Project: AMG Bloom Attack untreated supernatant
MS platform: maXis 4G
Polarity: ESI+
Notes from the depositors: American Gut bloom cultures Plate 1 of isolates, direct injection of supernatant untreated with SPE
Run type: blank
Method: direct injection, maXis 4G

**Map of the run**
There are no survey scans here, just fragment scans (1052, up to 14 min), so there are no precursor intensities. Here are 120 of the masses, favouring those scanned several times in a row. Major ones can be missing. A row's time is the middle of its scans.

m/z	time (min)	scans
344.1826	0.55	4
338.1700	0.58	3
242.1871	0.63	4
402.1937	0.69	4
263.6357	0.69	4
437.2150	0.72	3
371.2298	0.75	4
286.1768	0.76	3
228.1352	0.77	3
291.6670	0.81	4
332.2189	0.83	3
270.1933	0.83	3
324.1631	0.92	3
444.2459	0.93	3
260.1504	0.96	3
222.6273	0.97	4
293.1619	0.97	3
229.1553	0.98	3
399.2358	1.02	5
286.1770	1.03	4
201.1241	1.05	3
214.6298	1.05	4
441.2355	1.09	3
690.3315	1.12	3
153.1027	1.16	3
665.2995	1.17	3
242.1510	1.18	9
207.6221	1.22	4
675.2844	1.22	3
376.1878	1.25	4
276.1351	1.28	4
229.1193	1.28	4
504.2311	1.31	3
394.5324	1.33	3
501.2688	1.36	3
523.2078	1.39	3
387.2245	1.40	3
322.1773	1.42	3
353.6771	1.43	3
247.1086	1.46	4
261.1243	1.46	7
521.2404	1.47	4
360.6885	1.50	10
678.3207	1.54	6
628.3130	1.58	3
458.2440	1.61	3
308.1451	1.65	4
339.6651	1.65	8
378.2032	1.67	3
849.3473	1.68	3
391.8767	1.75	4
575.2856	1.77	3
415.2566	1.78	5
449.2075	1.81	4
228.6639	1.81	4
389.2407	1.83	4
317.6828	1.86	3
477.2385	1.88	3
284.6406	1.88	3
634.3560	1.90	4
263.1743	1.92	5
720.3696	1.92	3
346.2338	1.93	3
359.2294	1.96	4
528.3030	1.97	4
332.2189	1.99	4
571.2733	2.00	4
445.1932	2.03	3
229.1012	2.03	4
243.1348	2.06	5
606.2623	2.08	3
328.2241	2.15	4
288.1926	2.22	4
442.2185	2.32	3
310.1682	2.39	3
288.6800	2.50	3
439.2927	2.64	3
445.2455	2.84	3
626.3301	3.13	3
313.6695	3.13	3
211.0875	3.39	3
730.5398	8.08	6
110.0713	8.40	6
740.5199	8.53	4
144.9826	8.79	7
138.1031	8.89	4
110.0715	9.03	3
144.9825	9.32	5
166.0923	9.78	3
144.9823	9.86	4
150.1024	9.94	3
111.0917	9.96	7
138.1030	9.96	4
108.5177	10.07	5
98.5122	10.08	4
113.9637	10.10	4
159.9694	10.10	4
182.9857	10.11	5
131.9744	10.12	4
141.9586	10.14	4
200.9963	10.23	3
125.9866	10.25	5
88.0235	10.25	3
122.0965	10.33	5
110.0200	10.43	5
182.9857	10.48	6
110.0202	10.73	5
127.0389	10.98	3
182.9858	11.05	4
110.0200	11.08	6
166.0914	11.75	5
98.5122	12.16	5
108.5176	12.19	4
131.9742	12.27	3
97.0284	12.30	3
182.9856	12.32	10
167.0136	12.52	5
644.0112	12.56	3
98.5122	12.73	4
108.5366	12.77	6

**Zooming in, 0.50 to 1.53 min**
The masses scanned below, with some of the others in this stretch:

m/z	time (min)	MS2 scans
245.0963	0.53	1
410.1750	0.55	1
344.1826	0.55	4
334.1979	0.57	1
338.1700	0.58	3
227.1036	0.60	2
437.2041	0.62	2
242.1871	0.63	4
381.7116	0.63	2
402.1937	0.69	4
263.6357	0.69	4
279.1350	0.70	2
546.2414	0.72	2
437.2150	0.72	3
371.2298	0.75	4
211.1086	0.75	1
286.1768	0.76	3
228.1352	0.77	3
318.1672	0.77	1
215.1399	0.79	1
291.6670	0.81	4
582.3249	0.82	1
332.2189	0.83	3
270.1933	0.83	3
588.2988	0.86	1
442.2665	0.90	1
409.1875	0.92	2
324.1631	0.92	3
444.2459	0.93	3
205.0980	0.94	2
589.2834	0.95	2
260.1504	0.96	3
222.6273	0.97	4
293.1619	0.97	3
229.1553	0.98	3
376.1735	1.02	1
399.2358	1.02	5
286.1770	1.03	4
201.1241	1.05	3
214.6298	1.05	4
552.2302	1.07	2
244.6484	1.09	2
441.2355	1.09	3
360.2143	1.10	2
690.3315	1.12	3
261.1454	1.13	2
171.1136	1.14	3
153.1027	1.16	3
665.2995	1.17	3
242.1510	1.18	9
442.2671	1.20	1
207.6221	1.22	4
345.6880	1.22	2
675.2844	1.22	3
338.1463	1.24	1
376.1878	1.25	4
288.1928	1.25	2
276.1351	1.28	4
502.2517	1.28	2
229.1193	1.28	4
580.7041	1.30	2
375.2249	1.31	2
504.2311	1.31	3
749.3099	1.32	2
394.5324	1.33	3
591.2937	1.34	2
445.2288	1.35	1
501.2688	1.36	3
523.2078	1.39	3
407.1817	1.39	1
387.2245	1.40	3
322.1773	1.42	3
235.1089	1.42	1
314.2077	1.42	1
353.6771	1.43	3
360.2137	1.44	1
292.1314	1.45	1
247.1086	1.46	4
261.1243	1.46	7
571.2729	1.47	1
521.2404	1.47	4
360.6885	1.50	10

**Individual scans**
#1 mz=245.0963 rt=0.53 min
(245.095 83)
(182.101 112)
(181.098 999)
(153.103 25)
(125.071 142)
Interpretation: Composition C10H17N2O3S+; not identified further. (p = 1.00). Likely class: Carboxylic acids and derivatives.
Peak assignments: m/z 125.071 C6H9N2O+ | m/z 181.098 C9H13N2O2+ (loss of CH4OS) | m/z 245.095 C10H17N2O3S+ (precursor)

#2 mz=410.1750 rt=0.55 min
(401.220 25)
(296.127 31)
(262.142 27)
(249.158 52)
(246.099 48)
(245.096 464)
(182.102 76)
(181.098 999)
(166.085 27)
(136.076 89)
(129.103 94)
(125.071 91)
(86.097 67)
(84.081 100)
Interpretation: Ion C19H28N3O5S+, likely [M+H]+ of C19H27N3O5S; structure open. (p = 0.93). Likely class: Polypeptides.
Candidates for C19H27N3O5S [M+H]+, with the chance of each: CS(=O)CCC(NC(=O)C1CCCN1)C(=O)NC(Cc1ccccc1)C(=O)O (in silico): 15% | CS(=O)CCC(N)C(=O)N1CCCC1C(=O)NC(Cc1ccccc1)C(=O)O (in silico): 5% | none of these: 80%
Peak assignments: m/z 84.081 C5H10N+ | m/z 86.097 C5H12N+ | m/z 125.071 C6H9N2O+ | m/z 129.103 C6H13N2O+ | m/z 136.076 C8H10NO+ | m/z 181.098 C9H13N2O2+

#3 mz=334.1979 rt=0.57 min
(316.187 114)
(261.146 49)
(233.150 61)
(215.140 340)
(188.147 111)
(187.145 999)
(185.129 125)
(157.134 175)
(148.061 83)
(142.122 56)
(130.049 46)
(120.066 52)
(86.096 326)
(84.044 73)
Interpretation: Ion C14H28N3O6+, likely [M+H]+ of C14H27N3O6; structure open. (p = 0.95). Likely class: Polypeptides.
Candidates for C14H27N3O6 [M+H]+, with the chance of each: Thr-Leu-Thr, CC(C)CC(NC(=O)C(N)C(C)O)C(=O)NC(C(=O)O)C(C)O: 19% | Thr-Ile-Thr, CCC(C)C(NC(=O)C(N)C(C)O)C(=O)NC(C(=O)O)C(C)O: 11% | none of these: 70%
Peak assignments: m/z 84.044 C4H6NO+ | m/z 86.096 C5H12N+ | m/z 120.066 C4H10NO3+ | m/z 130.049 C5H8NO3+ | m/z 142.122 C8H16NO+ | m/z 148.061 C5H10NO4+ | m/z 157.134 C8H17N2O+ | m/z 185.129 C9H17N2O2+ | m/z 187.145 C9H19N2O2+ | m/z 215.140 C10H19N2O3+ | m/z 233.150 C10H21N2O4+ | m/z 261.146 C11H21N2O5+ (loss of C3H7NO) | m/z 316.187 C14H26N3O5+ (loss of H2O)

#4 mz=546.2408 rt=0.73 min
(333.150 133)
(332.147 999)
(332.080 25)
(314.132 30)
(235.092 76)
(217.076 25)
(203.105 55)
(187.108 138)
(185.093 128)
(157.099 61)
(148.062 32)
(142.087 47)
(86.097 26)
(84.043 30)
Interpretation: Ion C22H36N5O11+, likely [M+H]+ of C22H35N5O11; structure open. (p = 0.95). Likely class: Polypeptides.
Candidates for C22H35N5O11 [M+H]+, with the chance of each: CC(C)C(NC(=O)C(N)CC(=O)O)C(=O)N1CCCC1C(=O)NC(CO)C(=O)NC(CCC(=O)O)C(=O)O (in silico): 22% | none of these: 78%
Peak assignments: m/z 142.087 C7H12NO2+ | m/z 185.093 C8H13N2O3+ | m/z 187.108 C8H15N2O3+ | m/z 235.092 C8H15N2O6+

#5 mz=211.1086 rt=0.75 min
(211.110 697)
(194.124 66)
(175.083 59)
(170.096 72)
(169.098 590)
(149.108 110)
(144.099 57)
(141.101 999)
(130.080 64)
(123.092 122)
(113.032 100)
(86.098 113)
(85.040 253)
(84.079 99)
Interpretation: Mass differences fit C2H2O to 169.098. Small ions: 170.096 C12H12N+, 123.092 C7H11N2+, 85.040 C3H5N2O+.

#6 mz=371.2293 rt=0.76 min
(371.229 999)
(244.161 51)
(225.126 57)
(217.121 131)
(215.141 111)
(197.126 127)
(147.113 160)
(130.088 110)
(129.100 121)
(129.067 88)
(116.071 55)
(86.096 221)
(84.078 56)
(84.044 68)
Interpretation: Composition C17H31N4O5+; not identified further. A better scan would help confirm this. (p = 0.94).
Peak assignments: m/z 84.044 C4H6NO+ | m/z 86.096 C5H12N+ | m/z 116.071 C5H10NO2+ | m/z 129.067 C5H9N2O2+ | m/z 147.113 C6H15N2O2+ | m/z 197.126 C5H17N4O4+ | m/z 217.121 C14H17O2+ | m/z 371.229 C17H31N4O5+ (precursor)

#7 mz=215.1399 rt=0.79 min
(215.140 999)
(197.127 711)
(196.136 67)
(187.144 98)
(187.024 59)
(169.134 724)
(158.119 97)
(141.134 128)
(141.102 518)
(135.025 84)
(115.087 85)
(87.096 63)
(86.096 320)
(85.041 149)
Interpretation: Ion C10H19N2O3+, likely [M+H]+ of C10H18N2O3; structure open. (p = 0.84).
Peak assignments: m/z 85.041 C3H5N2O+ | m/z 86.096 C5H12N+ | m/z 115.087 C5H11N2O+ | m/z 141.102 C7H13N2O+ (loss of C3H6O2) | m/z 169.134 C9H17N2O+ (loss of CH2O2) | m/z 187.144 C9H19N2O2+ (loss of CO) | m/z 215.140 C10H19N2O3+ (precursor)

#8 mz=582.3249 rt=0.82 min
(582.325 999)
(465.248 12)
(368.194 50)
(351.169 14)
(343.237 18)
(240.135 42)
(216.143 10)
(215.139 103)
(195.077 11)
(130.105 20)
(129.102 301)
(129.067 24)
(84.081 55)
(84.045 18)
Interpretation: Ion C26H44N7O8+, likely [M+H]+ of C26H43N7O8; structure open. (p = 0.99). Likely class: Polypeptides.
Peak assignments: m/z 84.045 C4H6NO+ | m/z 84.081 C5H10N+ | m/z 129.067 C5H9N2O2+ | m/z 129.102 C6H13N2O+ | m/z 215.139 C10H19N2O3+ | m/z 240.135 C11H18N3O3+ | m/z 368.194 C16H26N5O5+ | m/z 582.325 C26H44N7O8+ (precursor)

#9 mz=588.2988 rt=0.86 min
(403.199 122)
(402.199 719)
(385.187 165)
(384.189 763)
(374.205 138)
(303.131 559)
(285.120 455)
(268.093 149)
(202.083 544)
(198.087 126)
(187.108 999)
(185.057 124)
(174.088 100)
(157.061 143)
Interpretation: Ion C24H42N7O10+, likely [M+H]+ of C24H41N7O10; structure open. (p = 0.93). Likely class: Carboxylic acids and derivatives.
Peak assignments: m/z 157.061 C6H9N2O3+ | m/z 174.088 C6H12N3O3+ | m/z 187.108 C8H15N2O3+ | m/z 198.087 C8H12N3O3+ | m/z 285.120 C11H17N4O5+ | m/z 385.187 C19H29O8+ | m/z 402.199 C16H28N5O7+

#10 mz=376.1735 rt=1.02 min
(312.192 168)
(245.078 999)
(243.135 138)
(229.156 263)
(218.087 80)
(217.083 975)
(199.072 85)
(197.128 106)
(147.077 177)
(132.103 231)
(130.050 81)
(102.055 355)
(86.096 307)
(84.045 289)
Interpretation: Ion C15H26N3O8+, likely [M+H]+ of C15H25N3O8; structure open. (p = 0.90). Likely class: Polypeptides.
Peak assignments: m/z 84.045 C4H6NO+ | m/z 86.096 C5H12N+ | m/z 102.055 C4H8NO2+ | m/z 130.050 C5H8NO3+ | m/z 132.103 C6H14NO2+ | m/z 147.077 C5H11N2O3+ | m/z 197.128 C10H17N2O2+ | m/z 199.072 C8H11N2O4+ | m/z 217.083 C8H13N2O5+ | m/z 229.156 C11H21N2O3+ | m/z 243.135 C11H19N2O4+ | m/z 245.078 C9H13N2O6+

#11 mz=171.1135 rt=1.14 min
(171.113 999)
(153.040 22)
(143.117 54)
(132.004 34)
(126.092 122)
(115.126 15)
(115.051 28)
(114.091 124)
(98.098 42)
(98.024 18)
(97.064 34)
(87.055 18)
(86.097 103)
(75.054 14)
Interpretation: Ion C8H15N2O2+, likely [M+H]+ of C8H14N2O2; structure open. (p = 0.93). Likely class: Carboxylic acids and derivatives.
Candidates for C8H14N2O2 [M+H]+, with the chance of each: 3-(2-methylpropyl)piperazine-2,5-dione, CC(C)CC1NC(=O)CNC1=O: 35% | CCC(C)C1NC(=O)CNC1=O: 15% | none of these: 50%
Peak assignments: m/z 86.097 C5H12N+ (loss of C3H3NO2) | m/z 87.055 C3H7N2O+ (loss of C5H8O) | m/z 97.064 C6H9O+ (loss of C2H6N2O) | m/z 98.024 C4H4NO2+ (loss of C4H11N) | m/z 114.091 C6H12NO+ (loss of C2H3NO) | m/z 115.051 C4H7N2O2+ (loss of C4H8) | m/z 126.092 C7H12NO+ (loss of CH3NO) | m/z 143.117 C7H15N2O+ (loss of CO) | m/z 171.113 C8H15N2O2+ (precursor)

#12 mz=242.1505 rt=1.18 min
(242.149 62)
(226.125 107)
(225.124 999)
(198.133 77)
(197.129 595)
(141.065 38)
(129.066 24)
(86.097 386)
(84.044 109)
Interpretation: Composition C11H20N3O3+; not identified further. (p = 1.00). Likely class: Carboxylic acids and derivatives.
Peak assignments: m/z 84.044 C4H6NO+ | m/z 86.097 C5H12N+ | m/z 197.129 C10H17N2O2+ (loss of CH3NO) | m/z 225.124 C11H17N2O3+ (loss of NH3) | m/z 242.149 C11H20N3O3+ (precursor)

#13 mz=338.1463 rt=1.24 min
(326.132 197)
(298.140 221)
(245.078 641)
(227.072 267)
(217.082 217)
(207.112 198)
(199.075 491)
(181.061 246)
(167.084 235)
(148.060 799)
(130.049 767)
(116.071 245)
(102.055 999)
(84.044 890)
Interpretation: Small ions: 116.071 C5H10NO2+, 102.055 C4H8NO2+, 84.044 C4H6NO+.

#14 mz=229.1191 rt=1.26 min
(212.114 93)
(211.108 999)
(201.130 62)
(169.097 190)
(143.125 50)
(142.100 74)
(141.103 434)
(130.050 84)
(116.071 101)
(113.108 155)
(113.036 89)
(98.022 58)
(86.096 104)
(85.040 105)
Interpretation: Composition C10H17N2O4+; not identified further. (p = 0.91).
Peak assignments: m/z 85.040 C3H5N2O+ | m/z 86.096 C5H12N+ | m/z 113.036 C4H5N2O2+ | m/z 113.108 C6H13N2+ | m/z 116.071 C5H10NO2+ | m/z 130.050 C5H8NO3+ (loss of C5H9NO) | m/z 169.097 C8H13N2O2+ (loss of C2H4O2) | m/z 211.108 C10H15N2O3+ (loss of H2O)

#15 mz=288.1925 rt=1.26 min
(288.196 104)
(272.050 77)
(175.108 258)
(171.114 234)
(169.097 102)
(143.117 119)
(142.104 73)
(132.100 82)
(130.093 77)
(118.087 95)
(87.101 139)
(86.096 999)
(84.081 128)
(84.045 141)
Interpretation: Best ion formula, uncertain: C13H26N3O4+. (p = 0.60).
Candidates for C13H25N3O4 [M+H]+, with the chance of each: Leu-Gly-Val, CC(C)CC(N)C(=O)NCC(=O)NC(C(=O)O)C(C)C: 14% | Ile-Gly-Val, CCC(C)C(N)C(=O)NCC(=O)NC(C(=O)O)C(C)C: 9% | Gly-Ile-Val, CCC(C)C(NC(=O)CN)C(=O)NC(C(=O)O)C(C)C: 8% | CCNC(=O)CCC(NC(=O)C(N)CC(C)C)C(=O)O: 4% | Gly-Leu-Val, CC(C)CC(NC(=O)CN)C(=O)NC(C(=O)O)C(C)C: 4% | none of these: 61%
Peak assignments: m/z 84.045 C4H6NO+ | m/z 84.081 C5H10N+ | m/z 86.096 C5H12N+ | m/z 118.087 C5H12NO2+ | m/z 169.097 C8H13N2O2+ | m/z 175.108 C7H15N2O3+

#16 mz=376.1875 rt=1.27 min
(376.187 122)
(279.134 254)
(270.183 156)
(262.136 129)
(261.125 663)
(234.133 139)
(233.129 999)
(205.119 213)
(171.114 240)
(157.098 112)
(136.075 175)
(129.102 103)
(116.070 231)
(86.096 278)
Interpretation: Tentatively Pro-Tyr-Pro, O=C(NC(Cc1ccc(O)cc1)C(=O)N1CCCC1C(=O)O)C1CCCN1 or a related isomer (C19H25N3O5, [M+H]+). (p = 0.51).
Candidates for C19H25N3O5 [M+H]+, with the chance of each: Pro-Tyr-Pro, O=C(NC(Cc1ccc(O)cc1)C(=O)N1CCCC1C(=O)O)C1CCCN1: 17% | none of these: 83%
Peak assignments: m/z 86.096 C5H12N+ | m/z 116.070 C5H10NO2+ | m/z 129.102 C6H13N2O+ | m/z 136.075 C8H10NO+ | m/z 157.098 C7H13N2O2+ | m/z 171.114 C8H15N2O2+ | m/z 205.119 C8H17N2O4+ | m/z 233.129 C13H17N2O2+ | m/z 261.125 C14H17N2O3+ | m/z 262.136 C17H16N3+ | m/z 279.134 C14H19N2O4+ (loss of C5H7NO) | m/z 376.187 C19H26N3O5+ (precursor)

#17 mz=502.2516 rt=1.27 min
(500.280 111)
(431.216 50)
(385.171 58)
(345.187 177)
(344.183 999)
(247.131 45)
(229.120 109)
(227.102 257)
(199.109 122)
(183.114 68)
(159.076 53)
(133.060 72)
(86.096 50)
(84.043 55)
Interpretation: Ion C21H36N5O9+, likely [M+H]+ of C21H35N5O9; structure open. (p = 0.95). Likely class: Polypeptides.
Candidates for C21H35N5O9 [M+H]+, with the chance of each: CC(N)C(=O)NC(CO)C(=O)N1CCCC1C(=O)NC(CCC(=O)O)C(=O)NC(C(=O)O)C(C)C (in silico): 18% | none of these: 82%
Peak assignments: m/z 86.096 C5H12N+ | m/z 133.060 C4H9N2O3+ | m/z 159.076 C6H11N2O3+ | m/z 199.109 C9H15N2O3+ | m/z 227.102 C10H15N2O4+ | m/z 229.120 C13H15N3O+• | m/z 344.183 C15H26N3O6+ | m/z 385.171 C16H25N4O7+

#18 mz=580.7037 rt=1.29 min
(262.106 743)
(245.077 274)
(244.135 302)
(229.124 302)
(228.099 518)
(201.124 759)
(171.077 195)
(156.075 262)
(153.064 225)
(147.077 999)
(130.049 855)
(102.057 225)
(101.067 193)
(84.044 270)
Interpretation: Small ions: 84.044 C4H6NO+.

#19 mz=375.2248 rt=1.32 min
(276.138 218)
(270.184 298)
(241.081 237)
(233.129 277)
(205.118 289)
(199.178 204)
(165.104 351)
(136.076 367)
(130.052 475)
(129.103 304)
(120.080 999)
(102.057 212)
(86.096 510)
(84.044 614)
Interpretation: Ion C16H31N4O6+, likely [M+H]+ of C16H30N4O6; structure open. (p = 0.88). Likely class: Polypeptides.
Peak assignments: m/z 84.044 C4H6NO+ | m/z 86.096 C5H12N+ | m/z 120.080 C8H10N+ | m/z 129.103 C6H13N2O+ | m/z 130.052 C8H6N2+• | m/z 136.076 C8H10NO+ | m/z 205.118 C8H17N2O4+ | m/z 233.129 C13H17N2O2+

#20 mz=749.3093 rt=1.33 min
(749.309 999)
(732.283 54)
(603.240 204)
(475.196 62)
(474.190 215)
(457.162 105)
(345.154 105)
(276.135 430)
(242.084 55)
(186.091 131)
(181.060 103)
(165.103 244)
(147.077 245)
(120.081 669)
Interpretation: Ion C32H45N8O13+, likely [M+H]+ of C32H44N8O13; structure open. (p = 0.80).
Candidates, with the chance of each: C=C(NC(=O)C(CCC(N)=O)NC(=O)C(N)Cc1ccccc1)C(=O)NC(CCC(=O)O)C(=O)NC(CCC(=O)O)C(=O)NC(CCC(N)=O)C(=O)O as [M+H]+ (in silico): 17% | NC(=O)CCC(NC(=O)C(CCC(=O)O)NC(=O)C(CCC(=O)O)NC(=O)C(CO)NC(=O)C(CCC(N)=O)NC(=O)C(N)Cc1ccccc1)C(=O)O as [M+H-H2O]+: 7% | none of these: 76%
Peak assignments: m/z 120.081 C8H10N+ | m/z 147.077 C5H11N2O3+ | m/z 165.103 C9H13N2O+ | m/z 181.060 C8H9N2O3+ | m/z 186.091 C12H12NO+ | m/z 276.135 C14H18N3O3+ | m/z 732.283 C32H42N7O13+ (loss of NH3) | m/z 749.309 C32H45N8O13+ (precursor)

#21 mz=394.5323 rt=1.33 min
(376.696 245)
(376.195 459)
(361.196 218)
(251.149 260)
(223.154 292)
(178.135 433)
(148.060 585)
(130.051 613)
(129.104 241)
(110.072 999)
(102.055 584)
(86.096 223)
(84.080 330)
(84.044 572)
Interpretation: Small ions: 130.051 C5H8NO3+, 102.055 C4H8NO2+, 86.096 C5H12N+, 84.080 C5H10N+, 84.044 C4H6NO+.

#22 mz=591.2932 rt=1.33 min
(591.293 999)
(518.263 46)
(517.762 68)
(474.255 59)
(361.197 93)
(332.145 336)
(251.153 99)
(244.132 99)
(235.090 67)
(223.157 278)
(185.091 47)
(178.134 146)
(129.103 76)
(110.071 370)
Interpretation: Small ions: 129.103 C6H13N2O+.

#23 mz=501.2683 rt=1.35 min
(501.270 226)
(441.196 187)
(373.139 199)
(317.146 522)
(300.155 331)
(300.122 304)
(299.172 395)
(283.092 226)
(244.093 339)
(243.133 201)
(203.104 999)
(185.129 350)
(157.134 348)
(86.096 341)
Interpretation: Best ion formula, uncertain: C21H37N6O8+. (p = 0.51).
Peak assignments: m/z 86.096 C5H12N+ | m/z 157.134 C8H17N2O+ | m/z 185.129 C9H17N2O2+ | m/z 243.133 C11H19N2O4+ | m/z 244.093 C9H14N3O5+ | m/z 283.092 C12H15N2O6+ | m/z 300.122 C14H20O7+• | m/z 300.155 C13H22N3O5+ | m/z 317.146 C12H21N4O6+ | m/z 441.196 C19H29N4O8+ (loss of C2H8N2) | m/z 501.270 C21H37N6O8+ (precursor)

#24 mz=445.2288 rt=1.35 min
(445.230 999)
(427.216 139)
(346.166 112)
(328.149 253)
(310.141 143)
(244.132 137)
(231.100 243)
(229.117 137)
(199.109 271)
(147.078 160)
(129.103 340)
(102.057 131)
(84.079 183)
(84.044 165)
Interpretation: Mass differences fit H2O to 427.216. Small ions: 129.103 C6H13N2O+. Formula candidates: C17H34N4NaO8+ 0.17.

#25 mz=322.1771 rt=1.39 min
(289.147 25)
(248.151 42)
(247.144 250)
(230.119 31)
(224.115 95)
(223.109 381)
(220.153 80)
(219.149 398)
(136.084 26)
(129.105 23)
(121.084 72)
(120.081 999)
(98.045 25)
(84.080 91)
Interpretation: [M+H]+ of C16H23N3O4; probably Val-Phe-Gly, CC(C)C(N)C(=O)NC(Cc1ccccc1)C(=O)NCC(=O)O or a near isomer. (p = 0.77). Likely class: Polypeptides.
Peak assignments: m/z 84.080 C5H10N+ | m/z 120.081 C8H10N+ | m/z 219.149 C13H19N2O+ | m/z 223.109 C11H15N2O3+ (loss of C5H9NO) | m/z 247.144 C14H19N2O2+ (loss of C2H5NO2)

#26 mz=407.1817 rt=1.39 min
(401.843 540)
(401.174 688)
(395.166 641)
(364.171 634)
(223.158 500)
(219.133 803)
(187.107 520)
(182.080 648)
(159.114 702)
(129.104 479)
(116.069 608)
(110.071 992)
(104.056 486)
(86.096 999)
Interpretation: Small ions: 110.071 C5H8N3+, 86.096 C5H12N+.

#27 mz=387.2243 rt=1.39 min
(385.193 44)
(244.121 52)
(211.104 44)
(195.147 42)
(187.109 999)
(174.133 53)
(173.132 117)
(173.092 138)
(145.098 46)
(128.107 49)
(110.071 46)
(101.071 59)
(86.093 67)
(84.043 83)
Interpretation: Best ion formula, uncertain: C17H31N4O6+. (p = 0.63).
Candidates for C17H30N4O6 [M+H]+, with the chance of each: CC(C)C(NC(=O)C(N)C(C)O)C(=O)N1CCCC1C(=O)N(C)CC(=O)O: 14% | CCC(C)C(NC(=O)C(N)CO)C(=O)N1CCCC1C(=O)NC(C)C(=O)O (in silico): 3% | none of these: 83%
Peak assignments: m/z 101.071 C4H9N2O+ | m/z 110.071 C5H8N3+ | m/z 128.107 C7H14NO+ | m/z 145.098 C6H13N2O2+ | m/z 173.092 C7H13N2O3+ | m/z 173.132 C13H17+ | m/z 187.109 C8H15N2O3+ | m/z 211.104 C5H15N4O5+

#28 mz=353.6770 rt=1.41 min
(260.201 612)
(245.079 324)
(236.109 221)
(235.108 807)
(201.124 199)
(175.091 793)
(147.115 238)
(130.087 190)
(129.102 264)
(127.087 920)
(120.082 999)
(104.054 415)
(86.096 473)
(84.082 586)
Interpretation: Small ions: 127.087 C6H11N2O+, 120.082 C8H10N+, 86.096 C5H12N+.

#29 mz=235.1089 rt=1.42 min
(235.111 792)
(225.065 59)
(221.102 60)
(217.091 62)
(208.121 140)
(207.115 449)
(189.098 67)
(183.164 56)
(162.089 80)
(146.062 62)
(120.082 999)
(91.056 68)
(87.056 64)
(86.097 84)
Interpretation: Mass differences fit CO to 207.115. Small ions: 120.082 C8H10N+, 87.056 C3H7N2O+, 86.097 C5H12N+.

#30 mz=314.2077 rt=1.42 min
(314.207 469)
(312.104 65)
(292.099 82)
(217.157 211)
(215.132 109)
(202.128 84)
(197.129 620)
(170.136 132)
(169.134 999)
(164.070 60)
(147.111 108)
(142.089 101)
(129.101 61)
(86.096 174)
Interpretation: Ion C15H28N3O4+, likely [M+H]+ of C15H27N3O4; structure open. (p = 0.89).
Candidates for C15H27N3O4 [M+H]+, with the chance of each: Pro-Val-Val, CC(C)C(NC(=O)C(NC(=O)C1CCCN1)C(C)C)C(=O)O: 47% | none of these: 53%
Peak assignments: m/z 86.096 C5H12N+ | m/z 164.070 C9H10NO2+ | m/z 169.134 C9H17N2O+ | m/z 197.129 C10H17N2O2+ | m/z 217.157 C13H19N3+• | m/z 314.207 C15H28N3O4+ (precursor)

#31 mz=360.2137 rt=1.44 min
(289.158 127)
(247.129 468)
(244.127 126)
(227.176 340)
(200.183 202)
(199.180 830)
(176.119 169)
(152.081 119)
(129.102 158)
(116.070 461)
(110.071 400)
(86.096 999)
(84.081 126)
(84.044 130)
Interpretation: Ion C16H30N3O6+, likely [M+H]+ of C16H29N3O6; structure open. (p = 0.81).
Candidates for C16H29N3O6 [M+H]+, with the chance of each: Leu-Leu-Asp, CC(C)CC(N)C(=O)NC(CC(C)C)C(=O)NC(CC(=O)O)C(=O)O: 15% | Ile-Ile-Asp, CCC(C)C(N)C(=O)NC(C(=O)NC(CC(=O)O)C(=O)O)C(C)CC: 12% | Leu-Ile-Asp, CCC(C)C(NC(=O)C(N)CC(C)C)C(=O)NC(CC(=O)O)C(=O)O: 8% | Ile-Leu-Asp, CCC(C)C(N)C(=O)NC(CC(C)C)C(=O)NC(CC(=O)O)C(=O)O: 8% | Ile-Asp-Ile, CCC(C)C(N)C(=O)NC(CC(=O)O)C(=O)NC(C(=O)O)C(C)CC: 4% | none of these: 53%
Peak assignments: m/z 84.044 C4H6NO+ | m/z 84.081 C5H10N+ | m/z 86.096 C5H12N+ | m/z 110.071 C5H8N3+ | m/z 116.070 C5H10NO2+ | m/z 129.102 C6H13N2O+ | m/z 199.180 C11H23N2O+ | m/z 227.176 C12H23N2O2+ | m/z 247.129 C10H19N2O5+

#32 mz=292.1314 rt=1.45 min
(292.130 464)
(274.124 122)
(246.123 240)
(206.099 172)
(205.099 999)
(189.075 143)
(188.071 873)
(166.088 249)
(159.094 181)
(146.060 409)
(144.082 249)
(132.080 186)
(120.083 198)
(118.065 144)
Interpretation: [M+H]+ of C14H17N3O4; probably NC(CO)C(=O)NC(Cc1c[nH]c2ccccc12)C(=O)O or a near isomer. (p = 0.72). Likely class: Carboxylic acids and derivatives.
Peak assignments: m/z 118.065 C8H8N+ | m/z 132.080 C9H10N+ | m/z 146.060 C9H8NO+ | m/z 188.071 C11H10NO2+ | m/z 205.099 C11H13N2O2+ (loss of C3H5NO2) | m/z 246.123 C13H16N3O2+ (loss of CH2O2) | m/z 292.130 C14H18N3O4+ (precursor)

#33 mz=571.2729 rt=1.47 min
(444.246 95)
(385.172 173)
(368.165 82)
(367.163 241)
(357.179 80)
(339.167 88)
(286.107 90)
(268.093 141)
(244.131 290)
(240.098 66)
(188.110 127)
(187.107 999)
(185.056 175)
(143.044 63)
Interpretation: Ion C24H39N6O10+, likely [M+H]+ of C24H38N6O10; structure open. (p = 0.78).
Peak assignments: m/z 187.107 C8H15N2O3+ | m/z 240.098 C10H14N3O4+ | m/z 268.093 C11H14N3O5+ | m/z 286.107 C16H16NO4+ | m/z 385.172 C16H25N4O7+ | m/z 444.246 C19H34N5O7+

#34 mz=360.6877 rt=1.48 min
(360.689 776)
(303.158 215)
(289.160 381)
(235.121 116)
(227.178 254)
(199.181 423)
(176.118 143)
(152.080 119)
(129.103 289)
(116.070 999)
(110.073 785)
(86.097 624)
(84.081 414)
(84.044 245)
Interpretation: Small ions: 129.103 C6H13N2O+, 116.070 C5H10NO2+, 86.097 C5H12N+, 84.081 C5H10N+, 84.044 C4H6NO+.

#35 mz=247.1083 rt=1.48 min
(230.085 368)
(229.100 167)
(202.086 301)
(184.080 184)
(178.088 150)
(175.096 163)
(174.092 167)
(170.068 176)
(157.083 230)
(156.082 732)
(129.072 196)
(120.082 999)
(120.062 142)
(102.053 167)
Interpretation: Composition C13H15N2O3+; not identified further.

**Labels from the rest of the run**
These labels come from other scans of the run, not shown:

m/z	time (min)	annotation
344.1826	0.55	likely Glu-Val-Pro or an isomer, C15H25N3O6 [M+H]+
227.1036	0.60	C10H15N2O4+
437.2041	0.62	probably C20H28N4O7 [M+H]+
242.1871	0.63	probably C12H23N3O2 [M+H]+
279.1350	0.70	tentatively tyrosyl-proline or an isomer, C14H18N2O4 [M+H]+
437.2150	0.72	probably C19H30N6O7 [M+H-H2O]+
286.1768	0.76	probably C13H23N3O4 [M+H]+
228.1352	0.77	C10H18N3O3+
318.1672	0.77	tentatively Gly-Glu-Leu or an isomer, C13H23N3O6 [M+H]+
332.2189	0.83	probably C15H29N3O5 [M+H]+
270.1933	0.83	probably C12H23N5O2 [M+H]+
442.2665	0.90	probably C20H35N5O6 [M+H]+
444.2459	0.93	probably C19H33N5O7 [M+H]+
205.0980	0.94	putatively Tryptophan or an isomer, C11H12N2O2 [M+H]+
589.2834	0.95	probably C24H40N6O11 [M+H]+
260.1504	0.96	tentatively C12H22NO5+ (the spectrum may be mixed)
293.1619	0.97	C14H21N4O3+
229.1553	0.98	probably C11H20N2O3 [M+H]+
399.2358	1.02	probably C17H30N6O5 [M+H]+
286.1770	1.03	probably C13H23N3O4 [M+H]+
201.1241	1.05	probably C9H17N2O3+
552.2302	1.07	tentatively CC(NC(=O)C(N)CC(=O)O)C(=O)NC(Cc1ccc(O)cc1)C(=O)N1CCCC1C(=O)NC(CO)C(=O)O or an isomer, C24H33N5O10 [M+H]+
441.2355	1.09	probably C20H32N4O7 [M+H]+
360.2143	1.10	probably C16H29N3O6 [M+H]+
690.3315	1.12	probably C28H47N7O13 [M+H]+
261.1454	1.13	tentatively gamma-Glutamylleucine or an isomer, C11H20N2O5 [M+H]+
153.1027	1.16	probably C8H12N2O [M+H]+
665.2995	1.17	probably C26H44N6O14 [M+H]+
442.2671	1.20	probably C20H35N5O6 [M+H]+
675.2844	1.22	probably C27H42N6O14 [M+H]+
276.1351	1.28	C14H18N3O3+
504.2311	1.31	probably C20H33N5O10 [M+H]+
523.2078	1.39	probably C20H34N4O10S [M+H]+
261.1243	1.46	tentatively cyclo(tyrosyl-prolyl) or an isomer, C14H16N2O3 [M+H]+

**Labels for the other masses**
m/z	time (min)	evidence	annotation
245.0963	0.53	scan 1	C10H17N2O3S+
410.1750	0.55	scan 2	probably C19H27N3O5S [M+H]+
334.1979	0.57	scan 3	probably C14H27N3O6 [M+H]+
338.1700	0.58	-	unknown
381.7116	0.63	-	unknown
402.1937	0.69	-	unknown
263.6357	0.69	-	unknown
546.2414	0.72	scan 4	probably C22H35N5O11 [M+H]+
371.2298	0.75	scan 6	probably C17H31N4O5+
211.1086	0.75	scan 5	unknown
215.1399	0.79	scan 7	probably C10H18N2O3 [M+H]+
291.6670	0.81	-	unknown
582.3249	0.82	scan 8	probably C26H43N7O8 [M+H]+
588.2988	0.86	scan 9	probably C24H41N7O10 [M+H]+
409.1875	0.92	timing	probably [2M+H]+ of the molecule that gives 205.0980 (putatively Tryptophan or an isomer)
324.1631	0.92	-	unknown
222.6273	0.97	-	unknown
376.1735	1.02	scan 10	probably C15H25N3O8 [M+H]+
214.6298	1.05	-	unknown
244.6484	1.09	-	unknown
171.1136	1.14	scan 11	probably C8H14N2O2 [M+H]+
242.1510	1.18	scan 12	C11H20N3O3+
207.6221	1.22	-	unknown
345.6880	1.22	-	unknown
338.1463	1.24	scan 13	unknown
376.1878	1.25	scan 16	tentatively Pro-Tyr-Pro or an isomer, C19H25N3O5 [M+H]+
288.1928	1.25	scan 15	tentatively C13H26N3O4+
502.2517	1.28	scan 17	probably C21H35N5O9 [M+H]+
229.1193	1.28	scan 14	C10H17N2O4+
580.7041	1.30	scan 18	unknown
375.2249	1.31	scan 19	probably C16H30N4O6 [M+H]+
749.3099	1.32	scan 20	probably C32H44N8O13 [M+H]+
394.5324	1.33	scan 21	unknown
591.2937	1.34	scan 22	unknown
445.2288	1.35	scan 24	unknown
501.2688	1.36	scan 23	tentatively C21H37N6O8+
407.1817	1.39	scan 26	unknown
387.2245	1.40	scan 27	tentatively C17H31N4O6+
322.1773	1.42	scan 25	likely Val-Phe-Gly or an isomer, C16H23N3O4 [M+H]+
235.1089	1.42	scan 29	unknown
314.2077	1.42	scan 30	probably C15H27N3O4 [M+H]+
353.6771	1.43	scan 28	unknown
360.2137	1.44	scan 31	probably C16H29N3O6 [M+H]+
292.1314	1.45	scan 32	likely NC(CO)C(=O)NC(Cc1c[nH]c2ccccc12)C(=O)O or an isomer, C14H17N3O4 [M+H]+
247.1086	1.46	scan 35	probably C13H15N2O3+
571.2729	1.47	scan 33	probably C24H38N6O10 [M+H]+
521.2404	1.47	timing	probably [2M+H]+ of the molecule that gives 261.1243 (tentatively cyclo(tyrosyl-prolyl) or an isomer)
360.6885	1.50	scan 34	unknown

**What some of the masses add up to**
- At 0.94 min, 2 masses probably come from one molecule, putatively Tryptophan or an isomer (C11H12N2O2): 205.0980 [M+H]+ and 409.1875 [2M+H]+.
- At 1.46 min, 2 masses probably come from one molecule, tentatively cyclo(tyrosyl-prolyl) or an isomer (C14H16N2O3): 261.1243 [M+H]+ and 521.2404 [2M+H]+.